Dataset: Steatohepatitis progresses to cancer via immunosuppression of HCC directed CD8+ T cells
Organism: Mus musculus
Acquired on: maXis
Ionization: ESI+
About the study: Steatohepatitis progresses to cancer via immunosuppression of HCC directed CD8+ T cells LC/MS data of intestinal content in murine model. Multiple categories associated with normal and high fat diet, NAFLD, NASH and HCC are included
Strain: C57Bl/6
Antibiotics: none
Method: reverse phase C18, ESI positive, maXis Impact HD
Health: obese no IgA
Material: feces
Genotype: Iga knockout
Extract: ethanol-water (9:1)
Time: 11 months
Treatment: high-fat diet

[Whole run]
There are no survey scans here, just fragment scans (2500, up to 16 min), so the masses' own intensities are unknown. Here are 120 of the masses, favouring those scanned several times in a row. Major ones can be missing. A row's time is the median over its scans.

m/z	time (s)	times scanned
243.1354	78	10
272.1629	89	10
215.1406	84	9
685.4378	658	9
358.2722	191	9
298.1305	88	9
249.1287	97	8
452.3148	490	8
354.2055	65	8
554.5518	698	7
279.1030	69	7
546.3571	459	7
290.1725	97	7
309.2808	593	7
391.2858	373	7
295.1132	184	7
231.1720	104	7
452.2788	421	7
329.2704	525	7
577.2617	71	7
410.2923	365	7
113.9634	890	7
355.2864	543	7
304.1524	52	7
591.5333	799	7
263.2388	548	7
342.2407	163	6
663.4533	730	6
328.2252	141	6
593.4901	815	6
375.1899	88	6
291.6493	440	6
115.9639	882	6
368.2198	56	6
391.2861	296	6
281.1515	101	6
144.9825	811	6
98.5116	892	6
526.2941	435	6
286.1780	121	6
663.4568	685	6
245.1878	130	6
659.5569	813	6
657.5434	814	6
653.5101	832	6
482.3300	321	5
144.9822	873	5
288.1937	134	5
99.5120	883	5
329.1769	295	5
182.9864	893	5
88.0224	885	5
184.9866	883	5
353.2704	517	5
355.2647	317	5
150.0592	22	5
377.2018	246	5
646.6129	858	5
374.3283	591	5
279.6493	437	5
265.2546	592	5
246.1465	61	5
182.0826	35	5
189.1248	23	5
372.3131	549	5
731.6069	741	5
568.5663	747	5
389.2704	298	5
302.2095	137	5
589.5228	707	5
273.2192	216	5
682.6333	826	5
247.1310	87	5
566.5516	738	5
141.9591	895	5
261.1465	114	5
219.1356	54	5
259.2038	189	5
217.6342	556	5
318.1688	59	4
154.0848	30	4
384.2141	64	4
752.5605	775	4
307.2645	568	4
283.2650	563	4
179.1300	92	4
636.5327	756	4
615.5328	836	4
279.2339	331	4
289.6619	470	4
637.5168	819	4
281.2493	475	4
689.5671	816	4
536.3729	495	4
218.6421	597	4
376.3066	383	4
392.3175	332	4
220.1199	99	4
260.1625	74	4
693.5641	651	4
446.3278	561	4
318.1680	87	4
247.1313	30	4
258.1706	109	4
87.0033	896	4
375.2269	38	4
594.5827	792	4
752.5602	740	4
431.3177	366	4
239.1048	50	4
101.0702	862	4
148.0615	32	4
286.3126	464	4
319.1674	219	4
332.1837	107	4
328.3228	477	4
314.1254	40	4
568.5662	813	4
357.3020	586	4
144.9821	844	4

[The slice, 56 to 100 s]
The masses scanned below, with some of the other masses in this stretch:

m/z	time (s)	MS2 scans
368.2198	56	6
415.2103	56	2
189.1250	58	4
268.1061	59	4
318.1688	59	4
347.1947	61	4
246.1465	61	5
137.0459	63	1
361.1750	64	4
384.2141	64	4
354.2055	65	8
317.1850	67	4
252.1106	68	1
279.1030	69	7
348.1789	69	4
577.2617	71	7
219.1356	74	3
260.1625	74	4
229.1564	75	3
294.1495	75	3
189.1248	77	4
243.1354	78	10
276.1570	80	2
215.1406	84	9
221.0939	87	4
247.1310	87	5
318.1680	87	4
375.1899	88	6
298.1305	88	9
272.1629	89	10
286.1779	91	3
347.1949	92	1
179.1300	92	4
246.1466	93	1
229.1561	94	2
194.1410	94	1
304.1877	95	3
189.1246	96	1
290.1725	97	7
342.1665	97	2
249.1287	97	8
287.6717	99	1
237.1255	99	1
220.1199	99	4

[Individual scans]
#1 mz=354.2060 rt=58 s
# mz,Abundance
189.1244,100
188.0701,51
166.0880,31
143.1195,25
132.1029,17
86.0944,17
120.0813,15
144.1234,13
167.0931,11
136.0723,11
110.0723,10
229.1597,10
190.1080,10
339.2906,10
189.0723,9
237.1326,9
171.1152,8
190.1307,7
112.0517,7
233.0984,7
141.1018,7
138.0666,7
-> Low-mass fragments fit 132.1029 C6H14NO2+, 120.0813 C8H10N+. Commonly read as 120.0813 (phenylalanine immonium), though other structures fit. No confident formula. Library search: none.

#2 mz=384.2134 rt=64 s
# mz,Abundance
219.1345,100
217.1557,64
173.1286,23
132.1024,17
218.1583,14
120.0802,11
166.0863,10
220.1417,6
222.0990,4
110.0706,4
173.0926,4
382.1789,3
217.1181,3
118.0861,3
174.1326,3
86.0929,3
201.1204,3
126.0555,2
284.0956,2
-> Ranked ion formulas (unconfirmed): C18H30N3O6+ 0.10. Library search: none.

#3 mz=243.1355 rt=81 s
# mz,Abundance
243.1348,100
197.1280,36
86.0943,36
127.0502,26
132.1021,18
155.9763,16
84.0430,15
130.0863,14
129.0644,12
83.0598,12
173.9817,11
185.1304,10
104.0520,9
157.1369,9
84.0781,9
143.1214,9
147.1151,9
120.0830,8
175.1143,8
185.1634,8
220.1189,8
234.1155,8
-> C11H19N2O4+; most likely C11H18N2O4 as [M+H]+. No structure assigned.

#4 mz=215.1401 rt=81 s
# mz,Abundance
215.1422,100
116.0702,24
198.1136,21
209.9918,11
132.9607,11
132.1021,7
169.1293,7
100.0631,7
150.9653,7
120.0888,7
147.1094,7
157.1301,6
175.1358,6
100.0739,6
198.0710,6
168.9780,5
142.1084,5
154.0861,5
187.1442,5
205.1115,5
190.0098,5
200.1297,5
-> Mass differences fit NH3 to 198.1136, CO to 187.1442. Low-mass fragments fit 116.0702 C5H10NO2+. No confident formula. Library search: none.

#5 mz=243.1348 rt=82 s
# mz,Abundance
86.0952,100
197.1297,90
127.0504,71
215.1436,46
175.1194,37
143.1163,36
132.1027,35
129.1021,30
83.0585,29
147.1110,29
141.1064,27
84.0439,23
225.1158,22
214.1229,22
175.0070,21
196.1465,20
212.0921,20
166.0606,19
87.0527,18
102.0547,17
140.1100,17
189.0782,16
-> Mass differences fit CH5N to 212.0921, CH2O2 to 197.1297. Low-mass fragments fit 102.0547 C4H8NO2+, 86.0952 C5H12N+. Commonly read as 86.0952 (leucine or isoleucine immonium), though other structures fit. No confident formula. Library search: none.

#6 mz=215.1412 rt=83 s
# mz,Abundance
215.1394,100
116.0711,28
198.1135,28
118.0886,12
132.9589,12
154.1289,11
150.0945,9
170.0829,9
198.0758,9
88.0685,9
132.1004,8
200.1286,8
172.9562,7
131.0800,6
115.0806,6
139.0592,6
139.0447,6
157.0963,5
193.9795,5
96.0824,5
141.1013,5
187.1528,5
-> Composition C10H19N2O3+; not identified further. This scan alone may not settle the call.

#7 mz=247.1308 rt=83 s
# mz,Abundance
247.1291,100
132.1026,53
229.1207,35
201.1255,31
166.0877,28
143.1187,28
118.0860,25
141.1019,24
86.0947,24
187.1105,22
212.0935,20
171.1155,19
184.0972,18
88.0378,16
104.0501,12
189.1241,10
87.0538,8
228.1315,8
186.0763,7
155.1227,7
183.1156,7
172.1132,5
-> [M+H]+ of C10H18N2O5; a weak lead is aspartylleucine, CC(C)CC(NC(=O)C(N)CC(=O)O)C(=O)O or something close to it. Estimated probability 0.58.
Annotated peaks: 87.0538 C3H7N2O+ | 88.0378 C3H6NO2+ | 104.0501 C7H6N+ | 118.0860 C5H12NO2+ | 132.1026 C6H14NO2+ | 141.1019 C7H13N2O+ | 143.1187 C7H15N2O+ | 166.0877 C9H12NO2+ | 184.0972 C9H14NO3+ loss of CH5NO2 | 186.0763 C8H12NO4+ loss of C2H7NO | 189.1241 C8H17N2O3+ loss of C2H2O2 | 212.0935 C10H14NO4+ loss of H2O + NH3 | 247.1291 precursor

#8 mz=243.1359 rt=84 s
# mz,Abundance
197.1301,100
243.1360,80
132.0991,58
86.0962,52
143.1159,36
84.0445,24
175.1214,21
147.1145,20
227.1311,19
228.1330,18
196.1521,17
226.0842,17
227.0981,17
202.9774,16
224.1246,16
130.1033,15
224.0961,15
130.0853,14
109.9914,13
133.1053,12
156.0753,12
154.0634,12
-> Best ion formula, uncertain: C11H19N2O4+.

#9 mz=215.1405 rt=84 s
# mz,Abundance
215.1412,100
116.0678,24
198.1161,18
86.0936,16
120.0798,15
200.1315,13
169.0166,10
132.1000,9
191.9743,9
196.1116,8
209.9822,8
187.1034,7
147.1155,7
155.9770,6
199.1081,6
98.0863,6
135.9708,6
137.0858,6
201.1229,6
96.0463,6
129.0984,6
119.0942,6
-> Best ion formula, uncertain: C10H19N2O3+. This scan alone may not settle the call.

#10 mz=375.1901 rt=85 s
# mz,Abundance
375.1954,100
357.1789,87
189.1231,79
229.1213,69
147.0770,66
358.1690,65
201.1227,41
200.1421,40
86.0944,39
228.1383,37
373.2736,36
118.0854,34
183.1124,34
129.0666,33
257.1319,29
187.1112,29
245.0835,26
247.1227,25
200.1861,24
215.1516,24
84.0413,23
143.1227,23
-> Mass differences fit H2O to 357.1789. Low-mass fragments fit 118.0854 C5H12NO2+. Ranked ion formulas (unconfirmed): C20H27N2O5+ 0.10. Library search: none.

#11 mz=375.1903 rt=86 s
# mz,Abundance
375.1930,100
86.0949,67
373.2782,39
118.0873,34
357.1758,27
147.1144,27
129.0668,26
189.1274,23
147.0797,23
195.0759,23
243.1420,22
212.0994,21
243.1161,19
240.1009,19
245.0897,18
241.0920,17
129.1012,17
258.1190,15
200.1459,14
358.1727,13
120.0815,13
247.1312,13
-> Mass differences fit H2O to 357.1758. Low-mass fragments fit 120.0815 C8H10N+, 118.0873 C5H12NO2+, 86.0949 C5H12N+. Commonly read as 120.0815 (phenylalanine immonium), 86.0949 (leucine or isoleucine immonium), though other structures fit. No confident formula. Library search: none.

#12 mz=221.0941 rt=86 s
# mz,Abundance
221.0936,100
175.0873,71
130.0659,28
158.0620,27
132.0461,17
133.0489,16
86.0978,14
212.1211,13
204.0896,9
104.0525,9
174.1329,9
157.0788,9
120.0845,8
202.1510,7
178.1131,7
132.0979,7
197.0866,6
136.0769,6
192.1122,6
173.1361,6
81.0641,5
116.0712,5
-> Best ion formula, uncertain: C11H13N2O3+. This scan alone may not settle the call.

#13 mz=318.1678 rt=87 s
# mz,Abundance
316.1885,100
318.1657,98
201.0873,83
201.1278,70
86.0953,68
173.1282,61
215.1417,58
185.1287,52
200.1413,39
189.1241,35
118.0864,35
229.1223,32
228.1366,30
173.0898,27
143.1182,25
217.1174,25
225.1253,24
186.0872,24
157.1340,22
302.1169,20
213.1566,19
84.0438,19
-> C13H24N3O6+; most likely C13H23N3O6 as [M+H]+. No structure assigned. This scan alone may not settle the call. Estimated probability 0.90.
Annotated peaks: 84.0438 C4H6NO+ | 86.0953 C5H12N+ | 118.0864 C5H12NO2+ | 143.1182 C7H15N2O+ | 157.1340 C8H17N2O+ | 173.1282 C8H17N2O2+ | 185.1287 C9H17N2O2+ | 186.0872 C7H12N3O3+ | 189.1241 C8H17N2O3+ | 201.0873 C8H13N2O4+ | 217.1174 C9H17N2O4+ | 225.1253 C11H17N2O3+ loss of C2H7NO3 | 318.1657 precursor

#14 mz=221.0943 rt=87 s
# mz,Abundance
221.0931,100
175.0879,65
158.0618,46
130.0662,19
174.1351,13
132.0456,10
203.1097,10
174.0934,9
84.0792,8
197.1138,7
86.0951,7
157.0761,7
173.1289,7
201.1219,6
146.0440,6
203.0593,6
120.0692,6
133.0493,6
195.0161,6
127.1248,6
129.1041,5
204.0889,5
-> C11H13N2O3+; most likely C11H12N2O3 as [M+H]+. No structure assigned. This scan alone may not settle the call. Estimated probability 0.76.
Candidates for C11H12N2O3 [M+H]+, with the chance of each: 28% Oxindolylalanine, NC(CC1C(=O)Nc2ccccc21)C(=O)O | 72% none of these
Annotated peaks: 84.0792 C5H10N+ | 130.0662 C9H8N+ loss of C2H5NO3 | 132.0456 C8H6NO+ loss of C3H7NO2 | 157.0761 C10H9N2+ loss of CH2O2 + H2O | 175.0879 C10H11N2O+ loss of CH2O2 | 221.0931 precursor

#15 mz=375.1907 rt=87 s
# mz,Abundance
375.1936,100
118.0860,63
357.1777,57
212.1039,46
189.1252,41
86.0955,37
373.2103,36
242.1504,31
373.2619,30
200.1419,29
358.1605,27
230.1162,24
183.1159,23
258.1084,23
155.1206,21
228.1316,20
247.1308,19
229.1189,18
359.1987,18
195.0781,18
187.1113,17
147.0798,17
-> Mass differences fit NH3 to 358.1605, H2O to 357.1777. Low-mass fragments fit 118.0860 C5H12NO2+, 86.0955 C5H12N+. Commonly read as 86.0955 (leucine or isoleucine immonium), though other structures fit. Ranked ion formulas (unconfirmed): C18H28N2NaO5+ 0.42; C15H27N4O7+ 0.08. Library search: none.

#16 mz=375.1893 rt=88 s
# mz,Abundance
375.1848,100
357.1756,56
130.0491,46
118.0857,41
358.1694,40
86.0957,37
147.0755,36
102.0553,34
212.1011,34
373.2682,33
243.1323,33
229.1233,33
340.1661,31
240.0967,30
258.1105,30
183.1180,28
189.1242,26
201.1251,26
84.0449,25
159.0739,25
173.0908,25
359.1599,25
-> Best ion formula, uncertain: C15H27N4O7+. This scan alone may not settle the call. Estimated probability 0.73.
Annotated peaks: 84.0449 C4H6NO+ | 86.0957 C5H12N+ | 102.0553 C4H8NO2+ | 118.0857 C5H12NO2+ | 130.0491 C5H8NO3+ | 147.0755 C5H11N2O3+ | 173.0908 C7H13N2O3+ | 189.1242 C8H17N2O3+ | 201.1251 C9H17N2O3+ | 212.1011 C9H14N3O3+ | 240.0967 C10H14N3O4+ | 243.1323 C11H19N2O4+ | 357.1756 C15H25N4O6+ loss of H2O | 375.1848 precursor

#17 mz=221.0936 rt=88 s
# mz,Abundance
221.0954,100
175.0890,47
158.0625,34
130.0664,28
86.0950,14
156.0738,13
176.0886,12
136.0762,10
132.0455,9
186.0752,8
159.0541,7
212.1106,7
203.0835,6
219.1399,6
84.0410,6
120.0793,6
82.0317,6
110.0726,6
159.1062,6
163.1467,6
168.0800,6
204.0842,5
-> Mass differences fit H2O to 203.0835. Low-mass fragments fit 86.0950 C5H12N+. Commonly read as 86.0950 (leucine or isoleucine immonium), though other structures fit. No confident formula. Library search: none.

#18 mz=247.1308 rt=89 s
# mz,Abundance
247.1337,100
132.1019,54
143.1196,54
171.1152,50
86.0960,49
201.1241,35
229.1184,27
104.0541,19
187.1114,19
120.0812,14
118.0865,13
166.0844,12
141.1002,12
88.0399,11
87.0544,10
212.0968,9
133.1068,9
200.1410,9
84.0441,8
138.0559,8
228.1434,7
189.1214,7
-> Mass differences fit H2O to 229.1184, CH2O2 to 201.1241, C5H7NO3 to 118.0865. Low-mass fragments fit 118.0865 C5H12NO2+, 88.0399 C3H6NO2+, 87.0544 C3H7N2O+, 86.0960 C5H12N+. Commonly read as 86.0960 (leucine or isoleucine immonium), though other structures fit. No confident formula. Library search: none.

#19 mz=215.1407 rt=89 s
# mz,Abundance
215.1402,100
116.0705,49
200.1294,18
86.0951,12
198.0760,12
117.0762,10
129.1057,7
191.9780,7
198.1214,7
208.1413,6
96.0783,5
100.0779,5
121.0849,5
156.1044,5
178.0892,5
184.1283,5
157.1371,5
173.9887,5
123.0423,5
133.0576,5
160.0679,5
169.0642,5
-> Best ion formula, uncertain: C10H19N2O3+.

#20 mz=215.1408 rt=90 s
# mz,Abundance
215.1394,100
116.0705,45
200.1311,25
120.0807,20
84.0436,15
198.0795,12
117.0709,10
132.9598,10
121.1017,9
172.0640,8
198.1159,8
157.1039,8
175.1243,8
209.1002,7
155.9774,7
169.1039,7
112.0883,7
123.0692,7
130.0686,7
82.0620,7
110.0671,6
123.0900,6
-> Composition C10H19N2O3+; not identified further. This scan alone may not settle the call.

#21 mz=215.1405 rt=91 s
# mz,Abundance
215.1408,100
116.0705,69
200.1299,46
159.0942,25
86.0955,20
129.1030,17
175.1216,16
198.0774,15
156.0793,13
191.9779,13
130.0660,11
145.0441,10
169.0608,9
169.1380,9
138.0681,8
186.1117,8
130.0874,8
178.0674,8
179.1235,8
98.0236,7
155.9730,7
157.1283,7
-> C10H19N2O3+; most likely C10H18N2O3 as [M+H]+. No structure assigned. This scan alone may not settle the call. Estimated probability 0.76.
Candidates for C10H18N2O3 [M+H]+, with the chance of each: 15% Valylproline, CC(C)C(N)C(=O)N1CCCC1C(=O)O | 85% none of these
Annotated peaks: 86.0955 C5H12N+ | 98.0236 C4H4NO2+ | 116.0705 C5H10NO2+ loss of C5H9NO | 129.1030 C6H13N2O+ loss of C4H6O2 | 130.0660 C9H8N+ | 130.0874 C6H12NO2+ loss of C4H7NO | 186.1117 C9H16NO3+ loss of CH3N | 215.1408 precursor

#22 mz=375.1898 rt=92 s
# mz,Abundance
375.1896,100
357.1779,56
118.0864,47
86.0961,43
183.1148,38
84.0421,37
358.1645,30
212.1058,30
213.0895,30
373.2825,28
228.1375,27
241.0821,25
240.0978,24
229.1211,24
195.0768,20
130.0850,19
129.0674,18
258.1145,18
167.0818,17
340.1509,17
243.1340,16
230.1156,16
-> C15H27N4O7+; most likely C15H26N4O7 as [M+H]+. No structure assigned. This scan alone may not settle the call. Estimated probability 0.87.
Candidates for C15H26N4O7 [M+H]+, with the chance of each: 28% Gln-Glu-Val, CC(C)C(NC(=O)C(CCC(=O)O)NC(=O)C(N)CCC(N)=O)C(=O)O | 7% Glu-Gln-Val, CC(C)C(NC(=O)C(CCC(N)=O)NC(=O)C(N)CCC(=O)O)C(=O)O | 65% none of these
Annotated peaks: 86.0961 C5H12N+ | 118.0864 C5H12NO2+ | 167.0818 C8H11N2O2+ | 195.0768 C9H11N2O3+ | 212.1058 C14H14NO+ | 240.0978 C10H14N3O4+ | 241.0821 C10H13N2O5+ | 243.1340 C11H19N2O4+ | 340.1509 C15H22N3O6+ loss of H2O + NH3 | 357.1779 C15H25N4O6+ loss of H2O | 375.1896 precursor

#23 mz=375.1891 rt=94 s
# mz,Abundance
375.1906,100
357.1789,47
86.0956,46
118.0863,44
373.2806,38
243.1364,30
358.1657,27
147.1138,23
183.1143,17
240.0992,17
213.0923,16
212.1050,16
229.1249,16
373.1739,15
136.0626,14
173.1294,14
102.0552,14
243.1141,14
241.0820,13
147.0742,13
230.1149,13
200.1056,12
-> C15H27N4O7+; most likely C15H26N4O7 as [M+H]+. No structure assigned. This scan alone may not settle the call. Estimated probability 0.84.
Candidates for C15H26N4O7 [M+H]+, with the chance of each: 28% Gln-Glu-Val, CC(C)C(NC(=O)C(CCC(=O)O)NC(=O)C(N)CCC(N)=O)C(=O)O | 7% Glu-Gln-Val, CC(C)C(NC(=O)C(CCC(N)=O)NC(=O)C(N)CCC(=O)O)C(=O)O | 65% none of these
Annotated peaks: 86.0956 C5H12N+ | 102.0552 C4H8NO2+ | 118.0863 C5H12NO2+ | 147.1138 C6H15N2O2+ | 173.1294 C8H17N2O2+ | 183.1143 C9H15N2O2+ | 241.0820 C10H13N2O5+ | 243.1141 C14H15N2O2+ | 357.1789 C15H25N4O6+ loss of H2O | 375.1906 precursor

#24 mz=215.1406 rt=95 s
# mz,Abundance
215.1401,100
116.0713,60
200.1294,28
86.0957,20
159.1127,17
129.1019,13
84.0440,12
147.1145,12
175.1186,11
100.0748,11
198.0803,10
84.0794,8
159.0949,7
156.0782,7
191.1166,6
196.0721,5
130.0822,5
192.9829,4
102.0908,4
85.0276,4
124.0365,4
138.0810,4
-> Best ion formula, uncertain: C10H19N2O3+. Estimated probability 0.55.
Annotated peaks: 84.0440 C4H6NO+ | 84.0794 C5H10N+ | 85.0276 C4H5O2+ | 86.0957 C5H12N+ | 100.0748 C5H10NO+ | 102.0908 C5H12NO+ | 116.0713 C5H10NO2+ loss of C5H9NO | 129.1019 C6H13N2O+ loss of C4H6O2 | 159.1127 C7H15N2O2+ loss of C3H4O | 215.1401 precursor

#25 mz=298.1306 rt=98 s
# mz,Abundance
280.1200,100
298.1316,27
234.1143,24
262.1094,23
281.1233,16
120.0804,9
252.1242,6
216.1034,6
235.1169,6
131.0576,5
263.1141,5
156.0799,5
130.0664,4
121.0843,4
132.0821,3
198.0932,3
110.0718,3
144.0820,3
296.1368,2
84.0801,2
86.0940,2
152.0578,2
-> C14H20NO6+; most likely C14H19NO6 as [M+H]+. No structure assigned. Estimated probability 0.94.
Candidates for C14H19NO6 [M+H]+, with the chance of each: 24% O=C(O)C(Cc1ccccc1)NCC1(O)OCC(O)C1O | 19% O=C(O)C(Cc1ccccc1)NCC(=O)C(O)C(O)CO | 57% none of these
Annotated peaks: 120.0804 C8H10N+ | 130.0664 C9H8N+ | 156.0799 C11H10N+ | 216.1034 C13H14NO2+ | 234.1143 C13H16NO3+ loss of CH2O2 + H2O | 252.1242 C13H18NO4+ loss of CH2O2 | 262.1094 C14H16NO4+ loss of 2 H2O | 280.1200 C14H18NO5+ loss of H2O | 298.1316 precursor

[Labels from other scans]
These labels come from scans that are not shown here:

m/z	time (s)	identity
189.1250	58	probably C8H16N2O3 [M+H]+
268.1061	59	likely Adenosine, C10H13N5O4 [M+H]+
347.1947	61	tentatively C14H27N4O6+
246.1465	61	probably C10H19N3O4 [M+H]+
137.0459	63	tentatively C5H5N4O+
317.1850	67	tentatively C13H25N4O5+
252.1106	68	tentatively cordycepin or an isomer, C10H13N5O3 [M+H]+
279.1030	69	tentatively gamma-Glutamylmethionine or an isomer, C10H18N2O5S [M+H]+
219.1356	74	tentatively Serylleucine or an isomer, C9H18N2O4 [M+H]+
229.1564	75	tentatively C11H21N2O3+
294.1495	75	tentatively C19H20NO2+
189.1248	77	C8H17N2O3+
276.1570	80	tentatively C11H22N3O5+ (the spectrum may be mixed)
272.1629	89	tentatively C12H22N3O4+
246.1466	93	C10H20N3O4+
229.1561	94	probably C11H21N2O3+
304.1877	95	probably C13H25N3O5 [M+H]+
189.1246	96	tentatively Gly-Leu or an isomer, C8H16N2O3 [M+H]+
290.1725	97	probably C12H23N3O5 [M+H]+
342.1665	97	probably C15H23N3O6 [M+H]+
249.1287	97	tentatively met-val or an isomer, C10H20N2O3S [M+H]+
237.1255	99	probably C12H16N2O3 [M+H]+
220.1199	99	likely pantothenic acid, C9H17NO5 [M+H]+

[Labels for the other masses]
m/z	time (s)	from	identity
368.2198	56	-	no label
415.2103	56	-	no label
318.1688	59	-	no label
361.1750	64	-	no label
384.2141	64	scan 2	no label
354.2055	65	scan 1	no label
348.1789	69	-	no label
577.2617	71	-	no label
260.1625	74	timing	probably [M+NH4]+ of the molecule that gives 243.1354 (C11H18N2O4)
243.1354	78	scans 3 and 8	probably C11H18N2O4 [M+H]+
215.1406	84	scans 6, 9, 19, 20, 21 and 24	probably C10H18N2O3 [M+H]+
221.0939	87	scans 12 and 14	probably C11H12N2O3 [M+H]+
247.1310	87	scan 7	tentatively aspartylleucine or an isomer, C10H18N2O5 [M+H]+
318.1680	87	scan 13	probably C13H23N3O6 [M+H]+
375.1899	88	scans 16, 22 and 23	probably C15H26N4O7 [M+H]+
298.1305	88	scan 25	probably C14H19NO6 [M+H]+
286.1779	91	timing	probably [M+H-H2O]+ of the molecule that gives 304.1877 (C13H25N3O5)
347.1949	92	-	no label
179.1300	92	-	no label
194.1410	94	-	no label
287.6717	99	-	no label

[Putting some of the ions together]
- At 78 s, 2 masses probably come from one molecule, C11H18N2O4: 243.1354 [M+H]+ and 260.1625 [M+NH4]+.
- At 95 s, 2 masses probably come from one molecule, C13H25N3O5: 304.1877 [M+H]+ and 286.1779 [M+H-H2O]+.